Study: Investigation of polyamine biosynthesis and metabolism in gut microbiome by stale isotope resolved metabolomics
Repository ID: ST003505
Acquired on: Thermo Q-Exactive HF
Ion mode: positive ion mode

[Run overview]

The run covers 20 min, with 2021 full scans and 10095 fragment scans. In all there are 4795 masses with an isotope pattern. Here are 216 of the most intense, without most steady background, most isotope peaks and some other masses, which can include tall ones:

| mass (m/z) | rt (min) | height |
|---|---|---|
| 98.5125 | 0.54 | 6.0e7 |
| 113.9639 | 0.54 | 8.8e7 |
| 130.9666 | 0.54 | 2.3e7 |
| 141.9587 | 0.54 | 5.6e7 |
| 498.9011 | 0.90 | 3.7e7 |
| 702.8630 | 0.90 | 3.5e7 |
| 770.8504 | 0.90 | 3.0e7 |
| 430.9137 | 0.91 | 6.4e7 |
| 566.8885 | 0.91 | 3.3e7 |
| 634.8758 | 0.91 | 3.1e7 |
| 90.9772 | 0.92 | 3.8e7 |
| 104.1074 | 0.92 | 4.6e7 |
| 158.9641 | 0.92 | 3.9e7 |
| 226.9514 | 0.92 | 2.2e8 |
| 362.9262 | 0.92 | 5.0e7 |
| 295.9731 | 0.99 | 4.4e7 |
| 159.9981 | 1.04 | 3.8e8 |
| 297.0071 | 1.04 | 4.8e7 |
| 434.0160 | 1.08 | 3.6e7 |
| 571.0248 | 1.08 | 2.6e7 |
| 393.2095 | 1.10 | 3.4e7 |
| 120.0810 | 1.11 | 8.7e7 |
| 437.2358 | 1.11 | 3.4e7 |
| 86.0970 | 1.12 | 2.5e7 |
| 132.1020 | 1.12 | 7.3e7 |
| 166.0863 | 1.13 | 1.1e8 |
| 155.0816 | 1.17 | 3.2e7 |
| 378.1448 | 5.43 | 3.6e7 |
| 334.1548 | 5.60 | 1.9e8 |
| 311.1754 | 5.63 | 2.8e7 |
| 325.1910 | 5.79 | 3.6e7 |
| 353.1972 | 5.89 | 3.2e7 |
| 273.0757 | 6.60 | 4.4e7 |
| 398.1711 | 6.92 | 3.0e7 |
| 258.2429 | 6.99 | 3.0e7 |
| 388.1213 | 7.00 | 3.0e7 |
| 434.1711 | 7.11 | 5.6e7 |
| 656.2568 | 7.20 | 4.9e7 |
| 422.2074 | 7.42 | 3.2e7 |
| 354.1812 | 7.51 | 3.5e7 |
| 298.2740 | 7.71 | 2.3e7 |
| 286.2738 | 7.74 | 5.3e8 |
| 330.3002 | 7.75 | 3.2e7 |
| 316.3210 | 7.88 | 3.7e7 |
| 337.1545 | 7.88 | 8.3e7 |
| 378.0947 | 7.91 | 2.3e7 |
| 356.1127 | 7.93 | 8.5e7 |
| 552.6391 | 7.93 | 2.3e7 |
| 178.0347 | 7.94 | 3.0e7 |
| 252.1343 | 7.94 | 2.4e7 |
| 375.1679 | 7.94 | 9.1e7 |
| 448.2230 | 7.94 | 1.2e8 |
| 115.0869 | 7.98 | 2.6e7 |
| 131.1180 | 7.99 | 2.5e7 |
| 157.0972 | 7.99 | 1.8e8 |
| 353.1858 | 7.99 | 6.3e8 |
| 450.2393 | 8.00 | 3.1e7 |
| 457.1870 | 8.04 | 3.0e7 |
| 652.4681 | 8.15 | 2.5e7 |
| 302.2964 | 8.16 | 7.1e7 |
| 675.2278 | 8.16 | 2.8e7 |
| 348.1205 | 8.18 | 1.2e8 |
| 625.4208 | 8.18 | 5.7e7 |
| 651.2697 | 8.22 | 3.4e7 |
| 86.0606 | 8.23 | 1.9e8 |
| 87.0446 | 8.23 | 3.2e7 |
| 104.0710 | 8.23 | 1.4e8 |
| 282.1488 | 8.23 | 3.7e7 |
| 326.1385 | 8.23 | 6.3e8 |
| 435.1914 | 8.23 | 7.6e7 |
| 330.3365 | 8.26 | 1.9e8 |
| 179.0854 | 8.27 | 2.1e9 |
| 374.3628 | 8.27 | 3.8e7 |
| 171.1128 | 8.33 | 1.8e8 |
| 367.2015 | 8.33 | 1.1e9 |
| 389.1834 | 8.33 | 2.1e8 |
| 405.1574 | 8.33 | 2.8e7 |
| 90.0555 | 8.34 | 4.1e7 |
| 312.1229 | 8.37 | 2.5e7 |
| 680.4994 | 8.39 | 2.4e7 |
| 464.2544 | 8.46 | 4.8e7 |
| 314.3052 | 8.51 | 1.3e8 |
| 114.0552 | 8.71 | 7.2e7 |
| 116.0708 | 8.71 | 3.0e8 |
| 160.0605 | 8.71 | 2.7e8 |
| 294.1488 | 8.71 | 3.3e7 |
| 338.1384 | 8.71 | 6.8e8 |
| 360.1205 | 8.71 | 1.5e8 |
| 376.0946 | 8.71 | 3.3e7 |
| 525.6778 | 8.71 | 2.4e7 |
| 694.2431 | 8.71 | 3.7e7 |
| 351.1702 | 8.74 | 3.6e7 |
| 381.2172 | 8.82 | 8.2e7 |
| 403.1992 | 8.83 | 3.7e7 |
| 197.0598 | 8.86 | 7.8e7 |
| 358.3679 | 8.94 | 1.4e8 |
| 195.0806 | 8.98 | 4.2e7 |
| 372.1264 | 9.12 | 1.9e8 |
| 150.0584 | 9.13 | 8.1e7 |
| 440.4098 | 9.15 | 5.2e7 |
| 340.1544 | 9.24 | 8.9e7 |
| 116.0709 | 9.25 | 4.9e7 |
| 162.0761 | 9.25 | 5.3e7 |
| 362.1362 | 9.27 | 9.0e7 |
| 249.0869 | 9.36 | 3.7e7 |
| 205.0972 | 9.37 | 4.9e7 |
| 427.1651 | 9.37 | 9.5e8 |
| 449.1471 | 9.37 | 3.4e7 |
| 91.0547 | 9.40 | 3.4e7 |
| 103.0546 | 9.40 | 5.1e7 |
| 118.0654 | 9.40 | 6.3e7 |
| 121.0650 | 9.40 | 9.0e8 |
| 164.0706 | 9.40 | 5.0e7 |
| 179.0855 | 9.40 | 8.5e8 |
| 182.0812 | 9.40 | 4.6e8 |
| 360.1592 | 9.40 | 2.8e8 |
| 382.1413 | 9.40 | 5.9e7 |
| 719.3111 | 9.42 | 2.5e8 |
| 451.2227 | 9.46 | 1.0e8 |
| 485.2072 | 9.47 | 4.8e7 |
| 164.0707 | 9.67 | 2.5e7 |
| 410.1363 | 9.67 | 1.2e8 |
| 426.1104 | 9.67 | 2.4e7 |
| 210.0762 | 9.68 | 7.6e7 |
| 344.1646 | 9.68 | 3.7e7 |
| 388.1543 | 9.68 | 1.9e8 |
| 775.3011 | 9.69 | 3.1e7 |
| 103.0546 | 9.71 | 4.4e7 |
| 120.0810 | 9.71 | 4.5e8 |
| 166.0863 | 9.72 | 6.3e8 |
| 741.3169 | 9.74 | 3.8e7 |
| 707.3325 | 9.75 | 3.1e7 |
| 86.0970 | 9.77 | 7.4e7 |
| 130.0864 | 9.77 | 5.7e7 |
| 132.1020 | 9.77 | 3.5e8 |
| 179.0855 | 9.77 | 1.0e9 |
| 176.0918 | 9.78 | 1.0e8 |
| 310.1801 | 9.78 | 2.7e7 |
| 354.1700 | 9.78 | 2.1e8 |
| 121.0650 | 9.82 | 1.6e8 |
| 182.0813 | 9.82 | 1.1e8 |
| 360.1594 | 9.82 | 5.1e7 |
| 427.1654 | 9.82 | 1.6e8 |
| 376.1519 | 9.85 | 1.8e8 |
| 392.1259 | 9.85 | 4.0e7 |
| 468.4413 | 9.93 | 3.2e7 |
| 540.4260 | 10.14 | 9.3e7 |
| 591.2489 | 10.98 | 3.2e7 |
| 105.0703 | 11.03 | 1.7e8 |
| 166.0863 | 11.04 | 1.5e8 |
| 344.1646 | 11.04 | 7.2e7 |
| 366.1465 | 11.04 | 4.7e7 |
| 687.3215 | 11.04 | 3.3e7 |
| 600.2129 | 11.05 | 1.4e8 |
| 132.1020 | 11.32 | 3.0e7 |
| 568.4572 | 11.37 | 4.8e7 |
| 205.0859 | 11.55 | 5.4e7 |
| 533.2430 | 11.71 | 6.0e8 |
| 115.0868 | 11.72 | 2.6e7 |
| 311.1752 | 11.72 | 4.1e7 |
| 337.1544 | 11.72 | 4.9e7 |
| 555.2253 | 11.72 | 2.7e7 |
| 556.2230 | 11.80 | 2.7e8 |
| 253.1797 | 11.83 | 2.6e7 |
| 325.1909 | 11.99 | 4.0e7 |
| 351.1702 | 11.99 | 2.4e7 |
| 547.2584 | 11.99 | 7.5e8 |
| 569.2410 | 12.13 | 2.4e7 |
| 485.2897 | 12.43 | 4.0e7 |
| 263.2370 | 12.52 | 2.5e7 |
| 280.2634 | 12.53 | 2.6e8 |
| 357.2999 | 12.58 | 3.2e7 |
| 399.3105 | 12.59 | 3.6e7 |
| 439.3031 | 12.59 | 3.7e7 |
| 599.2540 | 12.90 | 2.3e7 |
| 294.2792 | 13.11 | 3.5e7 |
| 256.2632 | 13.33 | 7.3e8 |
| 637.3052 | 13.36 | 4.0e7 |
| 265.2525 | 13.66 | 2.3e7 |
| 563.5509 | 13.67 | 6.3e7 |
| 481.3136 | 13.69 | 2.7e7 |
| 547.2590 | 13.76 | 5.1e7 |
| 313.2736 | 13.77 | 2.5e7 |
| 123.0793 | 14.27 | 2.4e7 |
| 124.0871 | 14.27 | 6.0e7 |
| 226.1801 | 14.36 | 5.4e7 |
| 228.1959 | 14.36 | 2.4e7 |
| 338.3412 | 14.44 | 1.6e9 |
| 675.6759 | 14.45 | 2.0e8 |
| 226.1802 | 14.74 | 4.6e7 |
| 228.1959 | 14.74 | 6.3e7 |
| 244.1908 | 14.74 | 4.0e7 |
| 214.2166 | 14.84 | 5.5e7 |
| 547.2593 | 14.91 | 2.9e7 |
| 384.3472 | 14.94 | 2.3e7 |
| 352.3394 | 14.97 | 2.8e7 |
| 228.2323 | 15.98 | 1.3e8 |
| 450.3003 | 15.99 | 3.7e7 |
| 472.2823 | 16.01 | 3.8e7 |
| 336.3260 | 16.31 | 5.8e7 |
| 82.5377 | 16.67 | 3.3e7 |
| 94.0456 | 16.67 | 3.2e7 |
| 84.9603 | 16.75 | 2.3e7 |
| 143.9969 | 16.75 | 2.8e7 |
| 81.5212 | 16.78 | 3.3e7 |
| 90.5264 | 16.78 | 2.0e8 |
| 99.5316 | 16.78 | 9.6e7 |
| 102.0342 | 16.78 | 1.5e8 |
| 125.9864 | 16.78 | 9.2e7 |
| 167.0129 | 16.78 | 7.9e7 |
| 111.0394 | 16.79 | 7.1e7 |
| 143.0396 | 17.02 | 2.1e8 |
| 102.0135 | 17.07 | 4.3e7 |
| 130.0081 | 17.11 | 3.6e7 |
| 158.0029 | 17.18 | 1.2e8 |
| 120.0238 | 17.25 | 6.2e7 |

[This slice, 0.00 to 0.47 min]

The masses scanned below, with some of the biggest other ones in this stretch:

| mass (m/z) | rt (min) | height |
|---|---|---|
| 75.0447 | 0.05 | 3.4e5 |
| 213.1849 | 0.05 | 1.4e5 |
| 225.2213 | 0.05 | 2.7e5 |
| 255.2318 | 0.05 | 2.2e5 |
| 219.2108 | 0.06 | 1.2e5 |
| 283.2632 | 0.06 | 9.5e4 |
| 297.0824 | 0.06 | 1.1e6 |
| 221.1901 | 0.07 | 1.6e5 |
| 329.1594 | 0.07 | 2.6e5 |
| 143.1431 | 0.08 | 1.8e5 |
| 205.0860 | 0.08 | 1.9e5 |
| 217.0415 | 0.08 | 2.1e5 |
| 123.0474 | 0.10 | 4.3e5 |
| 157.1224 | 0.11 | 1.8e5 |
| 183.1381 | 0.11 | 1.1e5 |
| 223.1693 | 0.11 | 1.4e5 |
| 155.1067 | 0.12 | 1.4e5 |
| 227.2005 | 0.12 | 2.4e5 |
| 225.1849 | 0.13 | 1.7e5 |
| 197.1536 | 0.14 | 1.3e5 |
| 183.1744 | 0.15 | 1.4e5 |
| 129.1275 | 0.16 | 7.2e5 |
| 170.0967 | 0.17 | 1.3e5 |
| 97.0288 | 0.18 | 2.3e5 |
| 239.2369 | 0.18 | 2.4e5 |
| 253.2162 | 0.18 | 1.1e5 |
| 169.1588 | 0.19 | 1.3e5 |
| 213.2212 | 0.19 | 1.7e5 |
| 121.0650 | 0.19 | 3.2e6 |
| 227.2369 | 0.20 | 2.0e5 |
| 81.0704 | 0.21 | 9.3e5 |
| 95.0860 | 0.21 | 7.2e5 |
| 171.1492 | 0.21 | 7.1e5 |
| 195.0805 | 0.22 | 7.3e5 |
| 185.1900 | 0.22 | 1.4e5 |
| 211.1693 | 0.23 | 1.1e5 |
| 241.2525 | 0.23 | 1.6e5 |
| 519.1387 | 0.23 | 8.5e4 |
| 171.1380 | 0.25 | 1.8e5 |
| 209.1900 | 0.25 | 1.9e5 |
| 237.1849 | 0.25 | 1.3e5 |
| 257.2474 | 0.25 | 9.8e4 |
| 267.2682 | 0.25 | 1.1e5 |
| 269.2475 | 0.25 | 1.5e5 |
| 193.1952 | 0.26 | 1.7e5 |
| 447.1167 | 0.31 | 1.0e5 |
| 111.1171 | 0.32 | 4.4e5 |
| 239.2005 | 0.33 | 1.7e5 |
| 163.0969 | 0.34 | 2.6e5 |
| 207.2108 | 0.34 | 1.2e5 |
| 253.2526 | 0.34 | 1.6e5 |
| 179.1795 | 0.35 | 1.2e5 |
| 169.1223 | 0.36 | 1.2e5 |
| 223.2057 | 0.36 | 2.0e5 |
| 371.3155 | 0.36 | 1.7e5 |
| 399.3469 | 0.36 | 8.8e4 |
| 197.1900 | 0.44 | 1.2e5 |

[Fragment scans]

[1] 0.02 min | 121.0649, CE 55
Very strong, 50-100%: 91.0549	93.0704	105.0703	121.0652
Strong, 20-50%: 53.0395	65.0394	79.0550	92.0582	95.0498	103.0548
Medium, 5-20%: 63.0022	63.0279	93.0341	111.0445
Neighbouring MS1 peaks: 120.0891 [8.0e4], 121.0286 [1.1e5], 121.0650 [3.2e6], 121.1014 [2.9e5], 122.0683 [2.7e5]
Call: The ion is C8H9O+. Class: Benzene and substituted derivatives.

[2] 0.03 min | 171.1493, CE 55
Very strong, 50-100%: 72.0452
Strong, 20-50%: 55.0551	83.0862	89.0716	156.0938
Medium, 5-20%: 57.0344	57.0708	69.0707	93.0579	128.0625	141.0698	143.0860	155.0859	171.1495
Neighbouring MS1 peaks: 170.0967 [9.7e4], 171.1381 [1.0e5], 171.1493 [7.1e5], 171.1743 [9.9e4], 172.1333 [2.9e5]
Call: Ion C9H19N2O+, likely [M+H]+ of C9H18N2O; structure open.
Structure candidates for C9H18N2O [M+H]+, most likely first:
- 3-Cyclohexyl-1,1-dimethylurea, CN(C)C(=O)NC1CCCCC1 19%
- something else 81%

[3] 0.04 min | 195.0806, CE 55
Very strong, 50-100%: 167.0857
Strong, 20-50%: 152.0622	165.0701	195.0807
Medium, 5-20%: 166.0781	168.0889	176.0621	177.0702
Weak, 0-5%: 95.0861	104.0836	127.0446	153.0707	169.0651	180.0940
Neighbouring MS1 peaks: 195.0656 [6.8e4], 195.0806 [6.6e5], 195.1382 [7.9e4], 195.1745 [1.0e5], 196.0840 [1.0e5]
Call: The ion is C14H11O+.

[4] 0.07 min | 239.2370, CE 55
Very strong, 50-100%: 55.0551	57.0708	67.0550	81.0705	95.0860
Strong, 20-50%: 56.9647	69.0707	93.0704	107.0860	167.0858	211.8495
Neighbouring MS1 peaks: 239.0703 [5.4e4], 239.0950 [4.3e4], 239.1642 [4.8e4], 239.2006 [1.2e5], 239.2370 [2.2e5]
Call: The ion is C16H31O+.

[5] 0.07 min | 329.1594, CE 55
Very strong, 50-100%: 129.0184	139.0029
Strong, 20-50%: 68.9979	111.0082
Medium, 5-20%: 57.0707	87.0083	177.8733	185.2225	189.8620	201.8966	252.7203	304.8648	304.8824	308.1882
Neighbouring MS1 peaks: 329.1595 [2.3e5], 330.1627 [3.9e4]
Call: The ion is C16H25O7+.
Structure candidates for C16H26O8 [M+H-H2O]+, most likely first:
- CCCCCCCCOC(=O)CC(O)(CC(=O)OC(C)=O)C(=O)O 10%
- CCCCOC(=O)CC(O)(CC(=O)OCCCC)C(=O)OC(C)=O 9%
- CCCCOC(=O)CC(O)(CC(=O)OC(C)=O)C(=O)OCCCC 9%
- 3-acetyloxycarbonyl-3-hydroxy-5-octoxy-5-oxopentanoic acid, CCCCCCCCOC(=O)CC(O)(CC(=O)O)C(=O)OC(C)=O 5%
- CCCCC(CC)COC(=O)CC(O)(CC(=O)OC(C)=O)C(=O)O 5%
- something else 62%

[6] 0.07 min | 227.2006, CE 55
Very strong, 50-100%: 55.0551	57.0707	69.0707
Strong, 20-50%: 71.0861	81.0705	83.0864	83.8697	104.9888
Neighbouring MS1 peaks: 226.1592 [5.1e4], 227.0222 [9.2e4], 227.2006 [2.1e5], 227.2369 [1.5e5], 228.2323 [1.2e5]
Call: Ion C14H27O2+, likely [M+H]+ of C14H26O2; structure open. Class: Fatty Acyls.

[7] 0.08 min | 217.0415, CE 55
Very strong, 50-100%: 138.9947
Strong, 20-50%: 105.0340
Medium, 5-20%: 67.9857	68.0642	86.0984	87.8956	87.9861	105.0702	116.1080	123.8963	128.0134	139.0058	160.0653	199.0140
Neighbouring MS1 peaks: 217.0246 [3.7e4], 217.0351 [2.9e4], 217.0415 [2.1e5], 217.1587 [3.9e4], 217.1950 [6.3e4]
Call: The ion is C14H10K+. Another ion of the same compound would help confirm this.

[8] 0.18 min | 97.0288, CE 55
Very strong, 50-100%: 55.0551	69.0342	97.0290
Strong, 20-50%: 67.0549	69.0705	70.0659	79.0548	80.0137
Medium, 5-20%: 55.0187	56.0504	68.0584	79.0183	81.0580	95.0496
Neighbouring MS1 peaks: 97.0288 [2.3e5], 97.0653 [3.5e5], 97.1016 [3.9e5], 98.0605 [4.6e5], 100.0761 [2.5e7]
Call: Losses from the precursor: CO to 69.0342. Small ions: 79.0183 C5H3O+, 69.0342 C4H5O+. No confident formula. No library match. The spectrum may be mixed.

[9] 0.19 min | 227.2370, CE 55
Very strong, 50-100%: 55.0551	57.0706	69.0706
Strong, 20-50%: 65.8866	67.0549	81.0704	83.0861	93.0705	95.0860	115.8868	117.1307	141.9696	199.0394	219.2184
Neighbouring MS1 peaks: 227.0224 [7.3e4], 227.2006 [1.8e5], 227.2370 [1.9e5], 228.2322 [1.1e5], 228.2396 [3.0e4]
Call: The ion is C15H31O+.

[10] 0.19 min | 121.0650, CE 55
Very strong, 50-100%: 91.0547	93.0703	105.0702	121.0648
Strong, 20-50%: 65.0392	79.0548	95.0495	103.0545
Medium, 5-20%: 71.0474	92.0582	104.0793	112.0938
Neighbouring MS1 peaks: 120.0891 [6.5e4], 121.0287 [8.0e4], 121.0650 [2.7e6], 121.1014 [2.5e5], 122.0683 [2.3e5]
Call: The ion is C8H9O+.

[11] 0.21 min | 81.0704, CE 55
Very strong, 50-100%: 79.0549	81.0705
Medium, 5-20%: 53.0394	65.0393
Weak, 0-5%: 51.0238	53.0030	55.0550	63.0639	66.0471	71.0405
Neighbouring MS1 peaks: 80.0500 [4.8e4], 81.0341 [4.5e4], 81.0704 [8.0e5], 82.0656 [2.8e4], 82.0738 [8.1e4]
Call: Losses from the precursor: C2H4 to 53.0394. Small ions: 79.0549 C6H7+, 65.0393 C5H5+. No confident formula. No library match.

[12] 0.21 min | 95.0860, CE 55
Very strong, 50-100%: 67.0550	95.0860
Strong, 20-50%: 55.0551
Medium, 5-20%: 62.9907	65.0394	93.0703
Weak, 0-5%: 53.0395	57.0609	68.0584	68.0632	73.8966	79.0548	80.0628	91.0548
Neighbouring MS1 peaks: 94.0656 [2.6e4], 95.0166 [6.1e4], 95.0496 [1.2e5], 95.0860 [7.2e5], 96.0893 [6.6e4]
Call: The ion is C7H11+.

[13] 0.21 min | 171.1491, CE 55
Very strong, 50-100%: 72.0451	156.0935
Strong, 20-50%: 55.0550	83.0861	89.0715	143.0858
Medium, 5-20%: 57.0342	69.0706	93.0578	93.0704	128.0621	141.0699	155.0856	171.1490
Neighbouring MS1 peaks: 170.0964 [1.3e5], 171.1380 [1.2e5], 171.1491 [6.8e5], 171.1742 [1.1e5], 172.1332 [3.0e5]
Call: Ion C9H19N2O+, likely [M+H]+ of C9H18N2O; structure open.
Structure candidates for C9H18N2O [M+H]+, most likely first:
- 3-Cyclohexyl-1,1-dimethylurea, CN(C)C(=O)NC1CCCCC1 19%
- something else 81%

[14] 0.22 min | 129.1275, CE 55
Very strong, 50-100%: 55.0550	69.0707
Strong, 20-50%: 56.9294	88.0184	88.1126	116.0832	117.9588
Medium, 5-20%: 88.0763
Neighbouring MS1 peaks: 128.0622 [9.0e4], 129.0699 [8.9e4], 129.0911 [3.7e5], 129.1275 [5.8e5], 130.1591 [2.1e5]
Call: Ion C8H17O+, likely [M+H]+ of C8H16O; structure open.

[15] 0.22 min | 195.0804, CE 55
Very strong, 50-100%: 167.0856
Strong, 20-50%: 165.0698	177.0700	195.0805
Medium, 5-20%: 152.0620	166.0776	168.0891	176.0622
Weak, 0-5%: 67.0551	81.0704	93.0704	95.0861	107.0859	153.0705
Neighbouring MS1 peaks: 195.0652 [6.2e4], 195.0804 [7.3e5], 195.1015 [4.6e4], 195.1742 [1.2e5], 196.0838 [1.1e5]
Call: The ion is C14H11O+.

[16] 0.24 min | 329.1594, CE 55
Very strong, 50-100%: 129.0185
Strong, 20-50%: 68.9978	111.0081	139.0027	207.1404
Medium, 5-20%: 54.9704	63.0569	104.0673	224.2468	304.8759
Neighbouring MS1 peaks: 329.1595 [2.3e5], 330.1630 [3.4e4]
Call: The ion is C16H25O7+. Class: Carboxylic acids and derivatives.
Structure candidates for C16H26O8 [M+H-H2O]+, most likely first:
- CCCCCCCCOC(=O)CC(O)(CC(=O)OC(C)=O)C(=O)O 10%
- CCCCOC(=O)CC(O)(CC(=O)OCCCC)C(=O)OC(C)=O 9%
- CCCCOC(=O)CC(O)(CC(=O)OC(C)=O)C(=O)OCCCC 9%
- 3-acetyloxycarbonyl-3-hydroxy-5-octoxy-5-oxopentanoic acid, CCCCCCCCOC(=O)CC(O)(CC(=O)O)C(=O)OC(C)=O 5%
- CCCCC(CC)COC(=O)CC(O)(CC(=O)OC(C)=O)C(=O)O 5%
- something else 62%

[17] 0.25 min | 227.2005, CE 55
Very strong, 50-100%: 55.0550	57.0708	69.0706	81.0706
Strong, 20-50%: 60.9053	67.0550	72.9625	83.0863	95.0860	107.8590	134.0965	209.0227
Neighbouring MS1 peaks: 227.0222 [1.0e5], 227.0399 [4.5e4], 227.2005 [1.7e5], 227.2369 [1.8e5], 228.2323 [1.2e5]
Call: Ion C14H27O2+, likely [M+H]+ of C14H26O2; structure open. The spectrum may be mixed.

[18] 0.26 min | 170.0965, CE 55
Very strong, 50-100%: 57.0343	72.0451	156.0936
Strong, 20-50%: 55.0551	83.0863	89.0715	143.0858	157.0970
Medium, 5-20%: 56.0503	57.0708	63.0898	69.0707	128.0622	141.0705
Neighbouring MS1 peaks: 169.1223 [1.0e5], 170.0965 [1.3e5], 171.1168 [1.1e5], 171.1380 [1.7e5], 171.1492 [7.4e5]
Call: Losses from the precursor: HCN to 143.0858. Tentative composition C12H12N+. The call may need more than this one scan. Some main peaks are unassigned, so the spectrum may be mixed.

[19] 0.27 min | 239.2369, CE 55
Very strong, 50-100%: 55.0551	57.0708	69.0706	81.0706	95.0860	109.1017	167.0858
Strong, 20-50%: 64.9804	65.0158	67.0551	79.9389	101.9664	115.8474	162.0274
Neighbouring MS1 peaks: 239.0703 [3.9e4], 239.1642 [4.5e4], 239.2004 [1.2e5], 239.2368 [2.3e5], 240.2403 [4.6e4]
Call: Ion C16H31O+, likely [M+H]+ of C16H30O; structure open.
Structure candidates, most likely first:
- Muscone, CC1CCCCCCCCCCCCC(=O)C1 as [M+H]+ 19%
- Palmitic acid, CCCCCCCCCCCCCCCC(=O)O as [M+H-H2O]+ 3%
- something else 78%

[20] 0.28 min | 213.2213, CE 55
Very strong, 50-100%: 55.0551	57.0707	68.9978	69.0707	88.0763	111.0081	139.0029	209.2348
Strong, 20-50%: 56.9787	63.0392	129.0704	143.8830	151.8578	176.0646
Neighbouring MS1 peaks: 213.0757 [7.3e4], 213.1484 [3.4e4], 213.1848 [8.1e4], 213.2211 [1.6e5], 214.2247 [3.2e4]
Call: Tentative composition C14H29O+. The call may need more than this one scan. Some main peaks are unassigned, so the spectrum may be mixed. The spectrum may be mixed.

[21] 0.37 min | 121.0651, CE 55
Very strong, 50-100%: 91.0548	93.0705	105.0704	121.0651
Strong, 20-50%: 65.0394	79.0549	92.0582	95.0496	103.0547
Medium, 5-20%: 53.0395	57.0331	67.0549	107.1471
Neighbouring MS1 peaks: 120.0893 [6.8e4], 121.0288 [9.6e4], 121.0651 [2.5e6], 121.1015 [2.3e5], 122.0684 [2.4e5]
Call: The ion is C8H9O+. Class: Benzene and substituted derivatives.

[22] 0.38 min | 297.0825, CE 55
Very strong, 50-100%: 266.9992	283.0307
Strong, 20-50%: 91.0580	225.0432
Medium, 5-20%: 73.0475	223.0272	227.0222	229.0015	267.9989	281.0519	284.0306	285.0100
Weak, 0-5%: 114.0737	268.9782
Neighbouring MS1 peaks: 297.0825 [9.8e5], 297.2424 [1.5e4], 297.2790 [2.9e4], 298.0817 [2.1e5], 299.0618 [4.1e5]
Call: Reads as siloxane background ion.

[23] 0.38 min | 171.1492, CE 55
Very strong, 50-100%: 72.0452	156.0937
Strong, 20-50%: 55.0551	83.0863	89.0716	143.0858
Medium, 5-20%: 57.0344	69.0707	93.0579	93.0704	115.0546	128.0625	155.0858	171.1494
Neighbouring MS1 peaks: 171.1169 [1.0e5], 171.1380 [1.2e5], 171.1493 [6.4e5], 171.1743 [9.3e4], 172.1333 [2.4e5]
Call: Ion C9H19N2O+, likely [M+H]+ of C9H18N2O; structure open.
Structure candidates for C9H18N2O [M+H]+, most likely first:
- 3-Cyclohexyl-1,1-dimethylurea, CN(C)C(=O)NC1CCCCC1 24%
- something else 76%

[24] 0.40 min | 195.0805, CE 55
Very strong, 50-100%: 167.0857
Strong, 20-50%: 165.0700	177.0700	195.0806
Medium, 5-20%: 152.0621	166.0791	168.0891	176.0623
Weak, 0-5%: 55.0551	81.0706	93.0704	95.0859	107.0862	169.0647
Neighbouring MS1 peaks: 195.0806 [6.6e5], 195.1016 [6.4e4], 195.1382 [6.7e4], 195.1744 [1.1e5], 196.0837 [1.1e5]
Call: The ion is C14H11O+.

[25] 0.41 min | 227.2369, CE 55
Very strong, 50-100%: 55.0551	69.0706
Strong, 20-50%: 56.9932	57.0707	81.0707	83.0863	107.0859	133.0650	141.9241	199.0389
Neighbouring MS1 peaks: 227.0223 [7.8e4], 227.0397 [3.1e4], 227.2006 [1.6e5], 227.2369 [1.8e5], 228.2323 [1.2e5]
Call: The ion is C15H31O+.

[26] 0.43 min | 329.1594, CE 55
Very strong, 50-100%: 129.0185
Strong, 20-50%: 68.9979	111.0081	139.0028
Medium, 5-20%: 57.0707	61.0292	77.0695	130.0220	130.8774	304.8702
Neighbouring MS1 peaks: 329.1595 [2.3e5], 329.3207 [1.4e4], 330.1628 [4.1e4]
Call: The ion is C16H25O7+.
Structure candidates for C16H26O8 [M+H-H2O]+, most likely first:
- CCCCCCCCOC(=O)CC(O)(CC(=O)OC(C)=O)C(=O)O 10%
- CCCCOC(=O)CC(O)(CC(=O)OCCCC)C(=O)OC(C)=O 9%
- CCCCOC(=O)CC(O)(CC(=O)OC(C)=O)C(=O)OCCCC 9%
- 3-acetyloxycarbonyl-3-hydroxy-5-octoxy-5-oxopentanoic acid, CCCCCCCCOC(=O)CC(O)(CC(=O)O)C(=O)OC(C)=O 5%
- CCCCC(CC)COC(=O)CC(O)(CC(=O)OC(C)=O)C(=O)O 5%
- something else 62%

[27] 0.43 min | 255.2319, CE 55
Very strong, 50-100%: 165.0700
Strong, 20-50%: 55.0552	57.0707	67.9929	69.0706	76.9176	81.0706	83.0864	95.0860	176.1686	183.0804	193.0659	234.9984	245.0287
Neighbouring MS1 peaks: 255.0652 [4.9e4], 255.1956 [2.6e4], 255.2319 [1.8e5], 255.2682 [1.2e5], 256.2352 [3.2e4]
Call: Tentative composition C16H31O2+. Some main peaks are unassigned, so the spectrum may be mixed. The spectrum may be mixed.

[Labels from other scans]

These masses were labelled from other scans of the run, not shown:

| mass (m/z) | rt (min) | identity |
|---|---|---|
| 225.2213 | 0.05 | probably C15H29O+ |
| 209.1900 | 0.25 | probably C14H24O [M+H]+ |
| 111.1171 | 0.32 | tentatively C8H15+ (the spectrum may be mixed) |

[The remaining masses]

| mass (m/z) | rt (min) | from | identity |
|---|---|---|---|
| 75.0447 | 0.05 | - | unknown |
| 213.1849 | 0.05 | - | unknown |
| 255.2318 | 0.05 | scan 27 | tentatively C16H31O2+ (the spectrum may be mixed) |
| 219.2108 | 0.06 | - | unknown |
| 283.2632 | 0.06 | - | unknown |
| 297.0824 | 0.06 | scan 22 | probably a siloxane background ion |
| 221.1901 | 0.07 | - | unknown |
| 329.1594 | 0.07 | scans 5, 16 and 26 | C16H25O7+ |
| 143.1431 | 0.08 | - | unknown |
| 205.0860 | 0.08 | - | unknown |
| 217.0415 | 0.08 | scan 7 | probably C14H10K+ |
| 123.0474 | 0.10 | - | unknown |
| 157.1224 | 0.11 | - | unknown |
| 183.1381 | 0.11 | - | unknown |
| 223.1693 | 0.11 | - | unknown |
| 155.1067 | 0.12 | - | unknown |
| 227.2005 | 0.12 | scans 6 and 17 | probably C14H26O2 [M+H]+ |
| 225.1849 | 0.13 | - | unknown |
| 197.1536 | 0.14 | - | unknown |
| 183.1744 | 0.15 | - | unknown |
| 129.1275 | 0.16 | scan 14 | probably C8H16O [M+H]+ |
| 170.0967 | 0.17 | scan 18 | tentatively C12H12N+ (the spectrum may be mixed) |
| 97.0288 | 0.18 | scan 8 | unknown |
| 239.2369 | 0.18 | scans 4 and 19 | probably C16H30O [M+H]+ |
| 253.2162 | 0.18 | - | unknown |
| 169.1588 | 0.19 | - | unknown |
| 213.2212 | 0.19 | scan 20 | tentatively C14H29O+ (the spectrum may be mixed) |
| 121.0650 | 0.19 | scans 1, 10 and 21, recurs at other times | C8H9O+ (perhaps background, or a peak's tail) |
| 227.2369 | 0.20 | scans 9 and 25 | C15H31O+ |
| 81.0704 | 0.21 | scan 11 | unknown |
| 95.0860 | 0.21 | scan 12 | C7H11+ |
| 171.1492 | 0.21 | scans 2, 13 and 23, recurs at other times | probably C9H18N2O [M+H]+ (perhaps background, or a peak's tail) |
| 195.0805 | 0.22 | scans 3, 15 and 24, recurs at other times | C14H11O+ (perhaps background, or a peak's tail) |
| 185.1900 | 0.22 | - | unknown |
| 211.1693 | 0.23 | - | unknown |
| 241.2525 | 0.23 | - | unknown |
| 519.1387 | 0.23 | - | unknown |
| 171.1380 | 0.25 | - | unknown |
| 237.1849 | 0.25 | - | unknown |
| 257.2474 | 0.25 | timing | probably [2M+H]+ of the molecule that gives 129.1275 (C8H16O) |
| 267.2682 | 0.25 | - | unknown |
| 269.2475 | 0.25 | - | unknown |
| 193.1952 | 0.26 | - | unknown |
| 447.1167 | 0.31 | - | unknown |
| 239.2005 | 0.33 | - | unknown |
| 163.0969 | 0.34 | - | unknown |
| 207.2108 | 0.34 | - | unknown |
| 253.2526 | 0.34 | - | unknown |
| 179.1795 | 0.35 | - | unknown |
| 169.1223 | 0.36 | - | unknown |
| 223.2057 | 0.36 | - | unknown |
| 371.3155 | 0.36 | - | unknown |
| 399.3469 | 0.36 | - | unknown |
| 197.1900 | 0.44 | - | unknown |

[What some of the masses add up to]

- At 0.16 min, 2 masses probably come from one molecule, C8H16O: 129.1275 [M+H]+ and 257.2474 [2M+H]+.